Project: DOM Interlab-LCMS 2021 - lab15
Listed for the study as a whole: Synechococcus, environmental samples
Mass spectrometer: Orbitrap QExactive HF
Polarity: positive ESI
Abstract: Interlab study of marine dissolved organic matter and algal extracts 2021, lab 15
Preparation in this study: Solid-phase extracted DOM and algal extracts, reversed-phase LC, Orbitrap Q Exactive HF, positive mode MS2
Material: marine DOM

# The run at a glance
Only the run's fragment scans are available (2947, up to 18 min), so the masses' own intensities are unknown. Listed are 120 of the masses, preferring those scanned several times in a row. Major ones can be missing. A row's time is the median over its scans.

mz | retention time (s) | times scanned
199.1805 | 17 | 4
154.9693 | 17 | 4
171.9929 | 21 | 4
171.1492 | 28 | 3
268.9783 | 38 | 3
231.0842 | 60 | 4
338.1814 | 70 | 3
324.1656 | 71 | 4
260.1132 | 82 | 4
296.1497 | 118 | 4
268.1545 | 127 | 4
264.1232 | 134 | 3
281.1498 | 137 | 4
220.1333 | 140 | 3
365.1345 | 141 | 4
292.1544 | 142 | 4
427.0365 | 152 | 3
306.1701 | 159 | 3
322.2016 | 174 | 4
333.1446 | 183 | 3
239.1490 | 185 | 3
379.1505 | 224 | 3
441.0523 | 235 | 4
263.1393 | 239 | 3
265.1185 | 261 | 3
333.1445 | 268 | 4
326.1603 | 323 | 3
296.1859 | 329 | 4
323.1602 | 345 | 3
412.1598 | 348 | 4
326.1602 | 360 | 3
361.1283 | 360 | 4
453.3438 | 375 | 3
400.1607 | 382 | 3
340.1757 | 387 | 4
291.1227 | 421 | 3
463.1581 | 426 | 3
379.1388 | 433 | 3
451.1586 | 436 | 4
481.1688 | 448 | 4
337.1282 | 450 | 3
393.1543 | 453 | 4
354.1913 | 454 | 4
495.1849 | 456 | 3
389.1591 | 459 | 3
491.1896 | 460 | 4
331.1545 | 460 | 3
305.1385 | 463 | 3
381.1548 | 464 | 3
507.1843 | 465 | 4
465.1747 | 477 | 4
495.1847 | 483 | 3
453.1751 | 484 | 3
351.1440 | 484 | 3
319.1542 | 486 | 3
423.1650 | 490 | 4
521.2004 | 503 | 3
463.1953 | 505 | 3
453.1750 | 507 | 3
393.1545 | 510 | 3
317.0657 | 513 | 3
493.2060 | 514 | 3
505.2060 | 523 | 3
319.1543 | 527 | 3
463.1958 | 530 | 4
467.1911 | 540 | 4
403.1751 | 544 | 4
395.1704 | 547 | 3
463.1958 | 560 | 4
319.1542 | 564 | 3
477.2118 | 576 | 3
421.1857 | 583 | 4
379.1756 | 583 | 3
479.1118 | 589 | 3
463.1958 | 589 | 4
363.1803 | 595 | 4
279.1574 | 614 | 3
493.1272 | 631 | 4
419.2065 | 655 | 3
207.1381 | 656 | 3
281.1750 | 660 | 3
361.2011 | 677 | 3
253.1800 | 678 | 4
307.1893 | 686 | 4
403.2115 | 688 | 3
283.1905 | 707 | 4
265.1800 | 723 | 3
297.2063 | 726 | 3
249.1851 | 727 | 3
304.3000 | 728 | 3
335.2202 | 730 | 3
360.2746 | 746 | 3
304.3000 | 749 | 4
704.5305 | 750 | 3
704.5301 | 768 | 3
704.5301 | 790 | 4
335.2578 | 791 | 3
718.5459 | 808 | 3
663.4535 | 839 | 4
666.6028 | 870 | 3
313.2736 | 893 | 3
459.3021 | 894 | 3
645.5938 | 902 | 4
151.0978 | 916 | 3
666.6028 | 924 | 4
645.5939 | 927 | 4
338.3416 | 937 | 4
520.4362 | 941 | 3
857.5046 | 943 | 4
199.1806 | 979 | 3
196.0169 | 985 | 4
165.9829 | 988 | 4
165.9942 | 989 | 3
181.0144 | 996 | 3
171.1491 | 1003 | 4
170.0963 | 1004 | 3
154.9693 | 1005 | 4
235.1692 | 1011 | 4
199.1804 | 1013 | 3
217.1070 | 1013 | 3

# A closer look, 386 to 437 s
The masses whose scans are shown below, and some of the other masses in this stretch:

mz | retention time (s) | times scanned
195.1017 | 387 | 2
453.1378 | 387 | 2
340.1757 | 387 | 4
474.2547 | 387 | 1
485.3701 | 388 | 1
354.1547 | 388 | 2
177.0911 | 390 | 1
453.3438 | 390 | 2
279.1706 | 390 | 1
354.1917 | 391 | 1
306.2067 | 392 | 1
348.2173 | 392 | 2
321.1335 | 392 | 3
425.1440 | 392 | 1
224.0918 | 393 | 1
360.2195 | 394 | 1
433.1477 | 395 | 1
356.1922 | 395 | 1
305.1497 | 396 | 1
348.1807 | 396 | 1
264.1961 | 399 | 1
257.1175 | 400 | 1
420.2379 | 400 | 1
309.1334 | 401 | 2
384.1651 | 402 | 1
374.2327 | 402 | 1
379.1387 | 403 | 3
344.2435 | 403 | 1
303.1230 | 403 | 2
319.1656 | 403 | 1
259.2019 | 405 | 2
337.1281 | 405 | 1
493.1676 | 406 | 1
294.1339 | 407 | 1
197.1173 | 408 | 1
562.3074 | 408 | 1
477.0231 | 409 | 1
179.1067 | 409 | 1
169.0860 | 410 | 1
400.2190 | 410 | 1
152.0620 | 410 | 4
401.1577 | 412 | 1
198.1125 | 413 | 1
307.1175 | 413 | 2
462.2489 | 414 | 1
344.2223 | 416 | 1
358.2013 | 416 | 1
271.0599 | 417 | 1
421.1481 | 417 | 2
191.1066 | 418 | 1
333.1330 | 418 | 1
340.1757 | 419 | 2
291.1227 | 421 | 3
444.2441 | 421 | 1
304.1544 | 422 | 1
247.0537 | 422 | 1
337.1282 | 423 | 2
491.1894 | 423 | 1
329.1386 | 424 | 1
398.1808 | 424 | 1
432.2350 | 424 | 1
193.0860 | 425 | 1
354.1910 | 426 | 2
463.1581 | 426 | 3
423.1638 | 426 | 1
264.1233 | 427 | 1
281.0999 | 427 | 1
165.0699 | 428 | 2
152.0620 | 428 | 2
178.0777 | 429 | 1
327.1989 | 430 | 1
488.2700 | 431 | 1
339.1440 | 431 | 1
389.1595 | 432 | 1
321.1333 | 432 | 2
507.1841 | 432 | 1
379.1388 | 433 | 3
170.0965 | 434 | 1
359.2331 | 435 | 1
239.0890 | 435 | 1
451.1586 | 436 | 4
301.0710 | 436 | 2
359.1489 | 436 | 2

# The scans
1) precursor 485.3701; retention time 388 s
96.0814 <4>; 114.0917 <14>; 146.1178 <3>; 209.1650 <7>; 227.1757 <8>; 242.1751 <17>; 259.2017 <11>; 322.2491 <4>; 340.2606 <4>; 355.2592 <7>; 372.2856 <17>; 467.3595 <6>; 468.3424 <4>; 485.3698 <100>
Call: Likely formula C25H48N4O5 ([M+H]+, ion C25H49N4O5+). Class: Carboxylic acids and derivatives.
Chance of each structure for C25H48N4O5 [M+H]+: 21% COC(=O)CCCCCNC(=O)CCCCCNC(=O)CCCCCNC(=O)CCCCCN (in silico) | 79% none of these
Annotated peaks: 485.3698 precursor | 467.3595 C25H47N4O4+ (H2O lost) | 372.2856 C19H38N3O4+ (C6H11NO lost) | 355.2592 C19H35N2O4+ (C6H14N2O lost) | 340.2606 C18H34N3O3+ (C7H15NO2 lost) | 322.2491 C18H32N3O2+ (C7H17NO3 lost) | 259.2017 C13H27N2O3+ | 242.1751 C13H24NO3+ | 227.1757 C12H23N2O2+ | 209.1650 C12H21N2O+ | 146.1178 C7H16NO2+ | 114.0917 C6H12NO+ | 96.0814 C6H10N+

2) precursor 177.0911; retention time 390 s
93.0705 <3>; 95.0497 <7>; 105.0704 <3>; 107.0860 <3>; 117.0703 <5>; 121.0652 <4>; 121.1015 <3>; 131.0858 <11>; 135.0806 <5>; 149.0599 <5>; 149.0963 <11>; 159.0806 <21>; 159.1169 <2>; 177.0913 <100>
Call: Ion formula C11H13O2+; adduct and structure open.
Annotated peaks: 177.0913 precursor | 159.0806 C11H11O+ (H2O lost) | 149.0963 C10H13O+ (CO lost) | 149.0599 C9H9O2+ (C2H4 lost) | 135.0806 C9H11O+ (C2H2O lost) | 131.0858 C10H11+ (CH2O2 lost) | 121.1015 C9H13+ (C2O2 lost) | 121.0652 C8H9O+ (C3H4O lost) | 117.0703 C9H9+ (C2H4O2 lost) | 107.0860 C8H11+ (C3H2O2 lost) | 105.0704 C8H9+ (C3H4O2 lost) | 95.0497 C6H7O+ (C5H6O lost) | 93.0705 C7H9+ (C4H4O2 lost)

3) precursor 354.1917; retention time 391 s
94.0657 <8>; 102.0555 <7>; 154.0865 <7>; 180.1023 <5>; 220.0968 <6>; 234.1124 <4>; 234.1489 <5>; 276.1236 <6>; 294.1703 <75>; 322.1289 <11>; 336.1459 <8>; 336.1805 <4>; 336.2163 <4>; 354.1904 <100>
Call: Tentative composition C18H28NO6+.
Annotated peaks: 354.1904 precursor | 336.1805 C18H26NO5+ (H2O lost) | 294.1703 C16H24NO4+ (C2H4O2 lost) | 276.1236 C15H18NO4+ | 234.1489 C14H20NO2+ (C4H8O4 lost) | 234.1124 C13H16NO3+ (C5H12O3 lost) | 220.0968 C12H14NO3+ (C6H14O3 lost) | 180.1023 C10H14NO2+ (C8H14O4 lost) | 154.0865 C8H12NO2+ | 102.0555 C4H8NO2+ | 94.0657 C6H8N+

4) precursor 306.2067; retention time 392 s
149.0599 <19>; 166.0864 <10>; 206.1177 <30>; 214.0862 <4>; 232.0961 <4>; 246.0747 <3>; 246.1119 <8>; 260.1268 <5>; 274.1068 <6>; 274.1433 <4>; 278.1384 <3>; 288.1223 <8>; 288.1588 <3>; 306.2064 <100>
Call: Likely formula C18H27NO3 ([M+H]+, ion C18H28NO3+).
Chance of each structure for C18H27NO3 [M+H]+: 13% CC1(C)CC(O)CC(C)(C)N1CCOC(=O)c1ccccc1 (in silico) | 87% none of these
Annotated peaks: 306.2064 precursor | 206.1177 C12H16NO2+ (C6H12O lost) | 166.0864 C9H12NO2+ (C9H16O lost) | 149.0599 C9H9O2+ (C9H19NO lost)

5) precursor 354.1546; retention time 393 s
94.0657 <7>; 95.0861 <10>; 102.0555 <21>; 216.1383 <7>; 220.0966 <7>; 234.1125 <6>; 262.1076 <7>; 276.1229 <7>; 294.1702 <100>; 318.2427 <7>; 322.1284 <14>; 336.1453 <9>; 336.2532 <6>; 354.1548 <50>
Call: Likely formula C17H23NO7 ([M+H]+, ion C17H24NO7+).
Annotated peaks: 354.1548 precursor | 336.1453 C17H22NO6+ (H2O lost) | 262.1076 C14H16NO4+ (C3H8O3 lost) | 234.1125 C13H16NO3+ (C4H8O4 lost) | 220.0966 C12H14NO3+ (C5H10O4 lost) | 216.1383 C14H18NO+ (C3H6O6 lost) | 102.0555 C4H8NO2+ | 95.0861 C7H11+ | 94.0657 C6H8N+

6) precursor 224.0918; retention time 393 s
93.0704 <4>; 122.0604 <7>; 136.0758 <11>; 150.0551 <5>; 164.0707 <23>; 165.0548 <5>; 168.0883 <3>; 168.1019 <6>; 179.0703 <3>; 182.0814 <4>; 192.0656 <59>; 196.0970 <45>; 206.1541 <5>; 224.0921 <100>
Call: Ion formula C11H14NO4+; adduct and structure open.
Annotated peaks: 224.0921 precursor | 196.0970 C10H14NO3+ (CO lost) | 192.0656 C10H10NO3+ (CH4O lost) | 182.0814 C9H12NO3+ (C2H2O lost) | 179.0703 C10H11O3+ (CH3NO lost) | 168.1019 C9H14NO2+ (C2O2 lost) | 165.0548 C9H9O3+ (C2H5NO lost) | 164.0707 C9H10NO2+ (C2H4O2 lost) | 150.0551 C8H8NO2+ (C3H6O2 lost) | 136.0758 C8H10NO+ (C3H4O3 lost) | 122.0604 C7H8NO+ (C4H6O3 lost) | 93.0704 C7H9+ (C4H5NO4 lost)

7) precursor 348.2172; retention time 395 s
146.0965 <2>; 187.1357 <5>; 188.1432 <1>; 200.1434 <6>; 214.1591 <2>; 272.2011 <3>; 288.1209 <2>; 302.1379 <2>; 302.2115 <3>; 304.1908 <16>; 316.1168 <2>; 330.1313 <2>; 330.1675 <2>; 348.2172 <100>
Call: Ion formula C20H30NO4+; adduct and structure open.
Annotated peaks: 348.2172 precursor | 304.1908 C18H26NO3+ (C2H4O lost) | 302.2115 C19H28NO2+ (CH2O2 lost) | 272.2011 C18H26NO+ (C2H4O3 lost) | 214.1591 C15H20N+ (C5H10O4 lost) | 200.1434 C14H18N+ (C6H12O4 lost) | 188.1432 C13H18N+ (C7H12O4 lost) | 187.1357 C13H17N+• | 146.0965 C10H12N+

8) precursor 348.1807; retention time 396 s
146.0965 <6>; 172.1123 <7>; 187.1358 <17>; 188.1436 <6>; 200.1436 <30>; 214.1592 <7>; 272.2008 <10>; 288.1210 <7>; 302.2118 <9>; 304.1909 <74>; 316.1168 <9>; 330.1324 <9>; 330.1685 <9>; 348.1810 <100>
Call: Tentative composition C19H26NO5+.
Annotated peaks: 348.1810 precursor | 304.1909 C18H26NO3+ (CO2 lost) | 214.1592 C15H20N+ (C4H6O5 lost) | 200.1436 C14H18N+ (C5H8O5 lost) | 188.1436 C13H18N+ (C6H8O5 lost) | 187.1358 C13H17N+• | 172.1123 C12H14N+ (C7H12O5 lost) | 146.0965 C10H12N+

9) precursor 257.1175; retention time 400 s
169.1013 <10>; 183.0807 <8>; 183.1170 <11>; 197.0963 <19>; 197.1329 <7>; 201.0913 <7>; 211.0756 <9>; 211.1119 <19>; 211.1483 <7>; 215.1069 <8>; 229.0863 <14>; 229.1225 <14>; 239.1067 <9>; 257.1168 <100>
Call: Ion formula C16H17O3+; adduct and structure open.
Annotated peaks: 257.1168 precursor | 239.1067 C16H15O2+ (H2O lost) | 229.1225 C15H17O2+ (CO lost) | 229.0863 C14H13O3+ (C2H4 lost) | 215.1069 C14H15O2+ (C2H2O lost) | 211.1119 C15H15O+ (CH2O2 lost) | 211.0756 C14H11O2+ (C2H6O lost) | 201.0913 C13H13O2+ (C3H4O lost) | 197.0963 C14H13O+ (C2H4O2 lost) | 183.1170 C14H15+ (C2H2O3 lost) | 183.0807 C13H11O+ (C3H6O2 lost) | 169.1013 C13H13+ (C3H4O3 lost)

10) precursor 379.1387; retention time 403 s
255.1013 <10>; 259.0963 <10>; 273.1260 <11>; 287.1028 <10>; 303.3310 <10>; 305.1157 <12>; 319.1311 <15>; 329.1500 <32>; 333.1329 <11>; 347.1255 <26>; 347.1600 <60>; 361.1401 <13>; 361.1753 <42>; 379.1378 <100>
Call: Tentative composition C19H23O8+.

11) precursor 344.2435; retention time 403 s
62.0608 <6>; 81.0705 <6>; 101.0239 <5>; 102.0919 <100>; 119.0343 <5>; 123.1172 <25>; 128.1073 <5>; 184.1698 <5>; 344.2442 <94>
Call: Likely formula C18H33NO5 ([M+H]+, ion C18H34NO5+). Class: Fatty Acyls.
Chance of each structure for C18H33NO5 [M+H]+: 7% CCCOC(=O)CCC(=O)OC1CC(C)(C)N(CCO)C(C)(C)C1 (in silico) | 4% CC(C)OC(=O)CCC(=O)OC1CC(C)(C)N(CCO)C(C)(C)C1 (in silico) | 89% none of these
Annotated peaks: 344.2442 precursor | 184.1698 C11H22NO+ (C7H12O4 lost) | 128.1073 C7H14NO+ | 123.1172 C9H15+ | 119.0343 C4H7O4+ | 102.0919 C5H12NO+ | 101.0239 C4H5O3+ | 81.0705 C6H9+ | 62.0608 C2H8NO+

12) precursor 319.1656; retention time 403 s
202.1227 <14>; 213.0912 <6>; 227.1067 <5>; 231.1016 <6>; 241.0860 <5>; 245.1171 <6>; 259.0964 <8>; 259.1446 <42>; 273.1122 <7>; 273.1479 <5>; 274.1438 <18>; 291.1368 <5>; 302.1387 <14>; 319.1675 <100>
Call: Tentative composition C17H23N2O4+.
Annotated peaks: 319.1675 precursor | 302.1387 C17H20NO4+ (NH3 lost) | 274.1438 C16H20NO3+ (CH3NO lost) | 273.1122 C16H17O4+ (CH6N2 lost) | 259.1446 C15H19N2O2+ (C2H4O2 lost) | 241.0860 C15H13O3+ | 231.1016 C14H15O3+ (C3H8N2O lost) | 227.1067 C15H15O2+ (C2H8N2O2 lost) | 213.0912 C14H13O2+ (C3H10N2O2 lost) | 202.1227 C13H16NO+ (C4H7NO3 lost)

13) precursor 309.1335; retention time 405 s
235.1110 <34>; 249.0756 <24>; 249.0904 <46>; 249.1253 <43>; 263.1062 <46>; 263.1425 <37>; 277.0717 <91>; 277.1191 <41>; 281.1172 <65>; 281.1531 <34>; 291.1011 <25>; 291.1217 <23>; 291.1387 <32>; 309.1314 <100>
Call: Ion formula C16H21O6+; adduct and structure open. This ion alone may not settle the call.

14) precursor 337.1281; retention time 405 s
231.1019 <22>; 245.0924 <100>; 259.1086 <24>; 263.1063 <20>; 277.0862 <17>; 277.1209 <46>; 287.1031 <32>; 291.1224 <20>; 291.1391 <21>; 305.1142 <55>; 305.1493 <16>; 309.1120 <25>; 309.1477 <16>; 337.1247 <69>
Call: Tentative composition C17H21O7+. This scan alone may not settle the call.

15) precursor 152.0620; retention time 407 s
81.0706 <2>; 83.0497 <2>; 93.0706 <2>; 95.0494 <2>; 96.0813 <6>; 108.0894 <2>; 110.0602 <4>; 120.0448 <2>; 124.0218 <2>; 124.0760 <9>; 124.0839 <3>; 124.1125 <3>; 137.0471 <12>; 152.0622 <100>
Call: Not annotated.

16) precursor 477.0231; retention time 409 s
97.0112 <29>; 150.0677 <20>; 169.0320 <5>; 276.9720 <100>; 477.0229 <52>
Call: Candidate ion formulas, none certain: C10H23O15P2S+, score 0.09.

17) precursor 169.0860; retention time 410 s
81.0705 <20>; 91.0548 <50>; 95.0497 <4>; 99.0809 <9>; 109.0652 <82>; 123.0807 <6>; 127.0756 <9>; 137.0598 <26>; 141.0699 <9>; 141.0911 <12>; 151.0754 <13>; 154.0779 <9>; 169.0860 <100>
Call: Ion formula C9H13O3+; adduct and structure open.
Annotated peaks: 169.0860 precursor | 151.0754 C9H11O2+ (H2O lost) | 141.0911 C8H13O2+ (CO lost) | 137.0598 C8H9O2+ (CH4O lost) | 127.0756 C7H11O2+ (C2H2O lost) | 123.0807 C8H11O+ (CH2O2 lost) | 109.0652 C7H9O+ (C2H4O2 lost) | 99.0809 C6H11O+ (C3H2O2 lost) | 95.0497 C6H7O+ (C3H6O2 lost) | 91.0548 C7H7+ (C2H6O3 lost) | 81.0705 C6H9+ (C3H4O3 lost)

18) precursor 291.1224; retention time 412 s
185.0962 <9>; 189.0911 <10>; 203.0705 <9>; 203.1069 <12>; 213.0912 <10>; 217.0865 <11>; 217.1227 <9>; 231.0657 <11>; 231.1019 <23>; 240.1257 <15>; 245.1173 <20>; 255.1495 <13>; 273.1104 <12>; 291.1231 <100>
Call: Ion formula C16H19O5+; adduct and structure open.
Annotated peaks: 291.1231 precursor | 245.1173 C15H17O3+ (CH2O2 lost) | 231.1019 C14H15O3+ (C2H4O2 lost) | 231.0657 C13H11O4+ (C3H8O lost) | 217.1227 C14H17O2+ (C2H2O3 lost) | 217.0865 C13H13O3+ (C3H6O2 lost) | 213.0912 C14H13O2+ (C2H6O3 lost) | 203.1069 C13H15O2+ (C3H4O3 lost) | 203.0705 C12H11O3+ (C4H8O2 lost) | 189.0911 C12H13O2+ (C4H6O3 lost) | 185.0962 C13H13O+ (C3H6O4 lost)

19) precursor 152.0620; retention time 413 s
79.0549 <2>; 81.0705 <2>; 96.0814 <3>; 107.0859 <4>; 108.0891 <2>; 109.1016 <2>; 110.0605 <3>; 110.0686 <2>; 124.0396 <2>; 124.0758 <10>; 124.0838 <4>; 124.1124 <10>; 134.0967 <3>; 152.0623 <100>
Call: Unknown.

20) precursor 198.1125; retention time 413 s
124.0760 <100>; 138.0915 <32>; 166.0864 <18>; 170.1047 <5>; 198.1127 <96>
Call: Likely formula C10H15NO3 ([M+H]+, ion C10H16NO3+).
Annotated peaks: 198.1127 precursor | 166.0864 C9H12NO2+ (CH4O lost) | 138.0915 C8H12NO+ (C2H4O2 lost) | 124.0760 C7H10NO+ (C3H6O2 lost)

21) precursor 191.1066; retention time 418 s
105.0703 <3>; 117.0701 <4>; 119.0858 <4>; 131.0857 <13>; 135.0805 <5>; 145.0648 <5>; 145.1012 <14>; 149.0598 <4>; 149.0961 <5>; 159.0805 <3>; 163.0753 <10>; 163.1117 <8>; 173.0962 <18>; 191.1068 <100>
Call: Ion formula C12H15O2+; adduct and structure open.
Annotated peaks: 191.1068 precursor | 173.0962 C12H13O+ (H2O lost) | 163.1117 C11H15O+ (CO lost) | 163.0753 C10H11O2+ (C2H4 lost) | 159.0805 C11H11O+ (CH4O lost) | 149.0961 C10H13O+ (C2H2O lost) | 149.0598 C9H9O2+ (C3H6 lost) | 145.1012 C11H13+ (CH2O2 lost) | 145.0648 C10H9O+ (C2H6O lost) | 135.0805 C9H11O+ (C3H4O lost) | 131.0857 C10H11+ (C2H4O2 lost) | 119.0858 C9H11+ (C3H4O2 lost) | 117.0701 C9H9+ (C3H6O2 lost) | 105.0703 C8H9+ (C4H6O2 lost)

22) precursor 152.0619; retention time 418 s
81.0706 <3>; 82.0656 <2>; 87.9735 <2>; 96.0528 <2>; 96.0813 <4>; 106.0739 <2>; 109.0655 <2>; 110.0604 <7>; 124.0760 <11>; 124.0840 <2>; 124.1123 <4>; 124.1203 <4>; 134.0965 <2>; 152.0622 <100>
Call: Not annotated.

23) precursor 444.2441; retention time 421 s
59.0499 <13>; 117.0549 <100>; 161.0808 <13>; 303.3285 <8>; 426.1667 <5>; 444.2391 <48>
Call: Likely formula C18H34O11 ([M+NH4]+, ion C18H38NO11+). Class: Carboxylic acids and derivatives.
Chance of each structure for C18H34O11 [M+NH4]+: 46% COC(=O)COCCOCCOCCOCCOCCOCCOCC(=O)OC | 5% O=C(O)CCOCCOCCOCCOCCOCCOCCOCCC(=O)O | 49% none of these
Annotated peaks: 161.0808 C7H13O4+ | 117.0549 C5H9O3+ | 59.0499 C3H7O+

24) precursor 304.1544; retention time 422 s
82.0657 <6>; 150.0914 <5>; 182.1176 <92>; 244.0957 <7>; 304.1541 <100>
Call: Neutral formula C17H21NO4 ([M+H]+); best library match Cocaine, SMILES COC(=O)C1C(OC(=O)c2ccccc2)CC2CCC1N2C. A positional isomer or stereoisomer could give the same spectrum. Compound class: Benzenoids / Benzene and substituted derivatives.
Annotated peaks: 304.1541 precursor | 182.1176 C10H16NO2+ (C7H6O2 lost) | 150.0914 C9H12NO+ (C8H10O3 lost) | 82.0657 C5H8N+

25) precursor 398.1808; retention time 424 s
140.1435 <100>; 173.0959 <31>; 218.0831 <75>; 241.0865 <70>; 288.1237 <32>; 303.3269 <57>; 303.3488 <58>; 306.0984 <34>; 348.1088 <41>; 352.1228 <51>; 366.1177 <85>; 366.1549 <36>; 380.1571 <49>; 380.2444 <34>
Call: Mass differences fit CH4O to 366.1549. Low-mass fragments fit 140.1435 C9H18N+.

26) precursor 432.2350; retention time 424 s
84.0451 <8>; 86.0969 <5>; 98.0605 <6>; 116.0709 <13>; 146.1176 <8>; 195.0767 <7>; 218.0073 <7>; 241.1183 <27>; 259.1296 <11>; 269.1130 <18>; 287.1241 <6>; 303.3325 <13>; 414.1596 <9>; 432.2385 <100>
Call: Low-mass fragments fit 116.0709 C5H10NO2+, 98.0605 C5H8NO+, 86.0969 C5H12N+, 84.0451 C4H6NO+.

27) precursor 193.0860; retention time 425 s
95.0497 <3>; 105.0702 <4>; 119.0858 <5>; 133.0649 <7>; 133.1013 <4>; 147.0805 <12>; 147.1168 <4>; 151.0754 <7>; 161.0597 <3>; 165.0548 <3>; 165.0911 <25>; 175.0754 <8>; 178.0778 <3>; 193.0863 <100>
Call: Ion formula C11H13O3+; adduct and structure open.
Annotated peaks: 193.0863 precursor | 175.0754 C11H11O2+ (H2O lost) | 165.0911 C10H13O2+ (CO lost) | 165.0548 C9H9O3+ (C2H4 lost) | 161.0597 C10H9O2+ (CH4O lost) | 151.0754 C9H11O2+ (C2H2O lost) | 147.0805 C10H11O+ (CH2O2 lost) | 133.0649 C9H9O+ (C2H4O2 lost) | 119.0858 C9H11+ (C2H2O3 lost) | 105.0702 C8H9+ (C3H4O3 lost) | 95.0497 C6H7O+ (C5H6O2 lost)

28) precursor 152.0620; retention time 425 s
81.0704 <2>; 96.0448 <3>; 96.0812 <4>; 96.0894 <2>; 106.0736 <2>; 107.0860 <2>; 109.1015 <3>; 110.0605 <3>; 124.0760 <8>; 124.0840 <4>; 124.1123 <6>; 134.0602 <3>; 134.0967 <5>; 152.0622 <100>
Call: Unknown.

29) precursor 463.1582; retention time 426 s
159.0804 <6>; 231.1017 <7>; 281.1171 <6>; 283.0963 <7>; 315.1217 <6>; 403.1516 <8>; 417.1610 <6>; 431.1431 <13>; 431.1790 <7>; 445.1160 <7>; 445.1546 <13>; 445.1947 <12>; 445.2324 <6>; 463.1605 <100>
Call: Tentative composition C21H28NaO10+.
Annotated peaks: 463.1605 precursor | 315.1217 C16H20NaO5+ (C5H8O5 lost) | 283.0963 C15H16NaO4+ (C6H12O6 lost) | 281.1171 C18H17O3+ | 231.1017 C14H15O3+ | 159.0804 C11H11O+

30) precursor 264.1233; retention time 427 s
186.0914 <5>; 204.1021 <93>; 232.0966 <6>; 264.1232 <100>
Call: Ion formula C14H18NO4+; adduct and structure open.
Annotated peaks: 264.1232 precursor | 204.1021 C12H14NO2+ (C2H4O2 lost) | 186.0914 C12H12NO+ (C2H6O3 lost)

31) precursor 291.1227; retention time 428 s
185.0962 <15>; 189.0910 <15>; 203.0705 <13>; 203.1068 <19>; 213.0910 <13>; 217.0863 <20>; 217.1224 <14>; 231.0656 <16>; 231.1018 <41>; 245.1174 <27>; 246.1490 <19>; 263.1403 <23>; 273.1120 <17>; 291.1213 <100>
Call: Ion formula C16H19O5+; adduct and structure open.
Annotated peaks: 291.1213 precursor | 245.1174 C15H17O3+ (CH2O2 lost) | 231.1018 C14H15O3+ (C2H4O2 lost) | 231.0656 C13H11O4+ (C3H8O lost) | 217.1224 C14H17O2+ (C2H2O3 lost) | 217.0863 C13H13O3+ (C3H6O2 lost) | 213.0910 C14H13O2+ (C2H6O3 lost) | 203.1068 C13H15O2+ (C3H4O3 lost) | 203.0705 C12H11O3+ (C4H8O2 lost) | 189.0910 C12H13O2+ (C4H6O3 lost) | 185.0962 C13H13O+ (C3H6O4 lost)

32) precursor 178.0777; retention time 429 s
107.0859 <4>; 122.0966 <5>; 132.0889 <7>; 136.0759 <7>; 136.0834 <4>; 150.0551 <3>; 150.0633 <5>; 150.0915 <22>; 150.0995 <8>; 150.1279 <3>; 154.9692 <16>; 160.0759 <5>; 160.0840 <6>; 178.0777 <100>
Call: No annotation.

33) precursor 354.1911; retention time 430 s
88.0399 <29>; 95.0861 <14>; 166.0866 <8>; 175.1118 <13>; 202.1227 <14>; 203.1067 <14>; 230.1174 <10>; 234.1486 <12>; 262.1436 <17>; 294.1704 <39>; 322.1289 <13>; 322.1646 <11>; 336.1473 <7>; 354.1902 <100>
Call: Mass differences fit C2H4O2 to 294.1704. Low-mass fragments fit 95.0861 C7H11+, 88.0399 C3H6NO2+.

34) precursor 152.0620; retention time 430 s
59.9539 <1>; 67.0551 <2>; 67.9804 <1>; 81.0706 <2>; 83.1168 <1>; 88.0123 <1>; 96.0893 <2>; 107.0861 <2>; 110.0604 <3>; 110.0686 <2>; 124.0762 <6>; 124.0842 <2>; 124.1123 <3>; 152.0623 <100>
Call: Unassigned.

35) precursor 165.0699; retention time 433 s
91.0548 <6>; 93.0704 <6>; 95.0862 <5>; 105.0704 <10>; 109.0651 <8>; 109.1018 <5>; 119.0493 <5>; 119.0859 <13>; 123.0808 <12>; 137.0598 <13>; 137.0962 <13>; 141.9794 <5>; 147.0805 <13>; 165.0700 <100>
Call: Low-mass fragments fit 91.0548 C7H7+.

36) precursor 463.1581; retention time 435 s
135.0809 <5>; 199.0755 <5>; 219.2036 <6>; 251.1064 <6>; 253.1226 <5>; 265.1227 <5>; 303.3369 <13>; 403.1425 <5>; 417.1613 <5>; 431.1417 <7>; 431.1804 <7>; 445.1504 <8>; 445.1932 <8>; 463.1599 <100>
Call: Tentative composition C21H28NaO10+.
Annotated peaks: 463.1599 precursor | 445.1504 C21H26NaO9+ (H2O lost) | 265.1227 C18H17O2+ | 253.1226 C17H17O2+ | 199.0755 C13H11O2+ | 135.0809 C9H11O+

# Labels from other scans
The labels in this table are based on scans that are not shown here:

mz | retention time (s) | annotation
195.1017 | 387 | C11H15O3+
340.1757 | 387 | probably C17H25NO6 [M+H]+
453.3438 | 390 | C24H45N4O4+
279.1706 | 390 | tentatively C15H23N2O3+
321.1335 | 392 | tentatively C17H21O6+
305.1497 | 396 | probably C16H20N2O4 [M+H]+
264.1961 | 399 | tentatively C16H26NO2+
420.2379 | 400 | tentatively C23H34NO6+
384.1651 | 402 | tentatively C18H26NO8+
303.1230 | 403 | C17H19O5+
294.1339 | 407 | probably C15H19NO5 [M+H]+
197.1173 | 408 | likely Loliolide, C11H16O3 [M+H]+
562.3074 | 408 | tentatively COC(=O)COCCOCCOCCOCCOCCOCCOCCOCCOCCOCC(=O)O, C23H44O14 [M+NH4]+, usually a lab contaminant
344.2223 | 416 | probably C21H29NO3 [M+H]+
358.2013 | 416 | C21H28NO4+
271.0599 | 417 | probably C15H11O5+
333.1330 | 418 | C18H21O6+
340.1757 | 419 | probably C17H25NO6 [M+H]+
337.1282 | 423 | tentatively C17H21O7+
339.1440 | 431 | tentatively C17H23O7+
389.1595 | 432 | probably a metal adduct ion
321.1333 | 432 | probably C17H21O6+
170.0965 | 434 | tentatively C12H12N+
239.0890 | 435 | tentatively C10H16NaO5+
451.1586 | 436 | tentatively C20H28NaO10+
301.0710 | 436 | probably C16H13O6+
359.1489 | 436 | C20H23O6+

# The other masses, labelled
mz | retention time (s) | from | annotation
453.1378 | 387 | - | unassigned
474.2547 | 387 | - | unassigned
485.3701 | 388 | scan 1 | probably C25H48N4O5 [M+H]+
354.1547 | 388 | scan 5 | probably C17H23NO7 [M+H]+
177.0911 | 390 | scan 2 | C11H13O2+
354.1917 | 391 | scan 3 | tentatively C18H28NO6+
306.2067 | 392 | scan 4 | probably C18H27NO3 [M+H]+
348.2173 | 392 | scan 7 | C20H30NO4+
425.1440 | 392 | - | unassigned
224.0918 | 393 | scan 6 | C11H14NO4+
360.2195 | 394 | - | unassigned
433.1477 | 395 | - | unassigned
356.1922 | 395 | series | probably a PEG-type polymer or detergent, one of a series with steps of C2H4O
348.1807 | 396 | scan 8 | tentatively C19H26NO5+
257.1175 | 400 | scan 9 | C16H17O3+
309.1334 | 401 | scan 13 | probably C16H21O6+
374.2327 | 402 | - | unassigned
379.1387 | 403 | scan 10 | tentatively C19H23O8+
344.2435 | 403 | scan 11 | probably C18H33NO5 [M+H]+
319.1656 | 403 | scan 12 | tentatively C17H23N2O4+
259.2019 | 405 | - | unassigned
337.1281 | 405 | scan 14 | tentatively C17H21O7+
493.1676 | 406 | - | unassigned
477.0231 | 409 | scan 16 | unassigned
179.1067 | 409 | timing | probably [M+H-H2O]+ of the molecule that gives 197.1173 (likely Loliolide)
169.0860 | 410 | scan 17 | C9H13O3+
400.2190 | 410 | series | probably a PEG-type polymer or detergent, one of a series with steps of C2H4O
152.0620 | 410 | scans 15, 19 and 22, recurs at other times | unassigned (perhaps background, or a peak's tail)
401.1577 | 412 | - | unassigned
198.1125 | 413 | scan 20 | probably C10H15NO3 [M+H]+
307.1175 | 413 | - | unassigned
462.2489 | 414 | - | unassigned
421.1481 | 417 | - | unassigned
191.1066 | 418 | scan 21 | C12H15O2+
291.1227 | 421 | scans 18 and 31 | C16H19O5+
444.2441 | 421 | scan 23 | probably C18H34O11 [M+NH4]+, in a PEG-type series, so probably a contaminant
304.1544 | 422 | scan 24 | putatively Cocaine, C17H21NO4 [M+H]+
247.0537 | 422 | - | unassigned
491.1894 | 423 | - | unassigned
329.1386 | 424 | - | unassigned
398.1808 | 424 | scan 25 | unassigned
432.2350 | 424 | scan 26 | unassigned
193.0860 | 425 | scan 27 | C11H13O3+
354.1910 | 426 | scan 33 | unassigned
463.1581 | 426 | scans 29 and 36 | tentatively C21H28NaO10+
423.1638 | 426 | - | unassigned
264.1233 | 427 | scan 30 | C14H18NO4+
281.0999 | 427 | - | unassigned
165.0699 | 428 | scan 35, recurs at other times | unassigned (perhaps background, or a peak's tail)
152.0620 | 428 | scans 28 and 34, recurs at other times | unassigned (perhaps background, or a peak's tail)
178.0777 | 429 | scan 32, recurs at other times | unassigned (perhaps background, or a peak's tail)
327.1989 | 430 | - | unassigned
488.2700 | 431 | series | probably a PEG-type polymer or detergent, one of a series with steps of C2H4O
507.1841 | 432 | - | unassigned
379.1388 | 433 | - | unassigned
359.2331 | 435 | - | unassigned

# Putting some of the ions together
- At 408 s, 2 masses probably come from one molecule, likely Loliolide (C11H16O3): 197.1173 [M+H]+ and 179.1067 [M+H-H2O]+.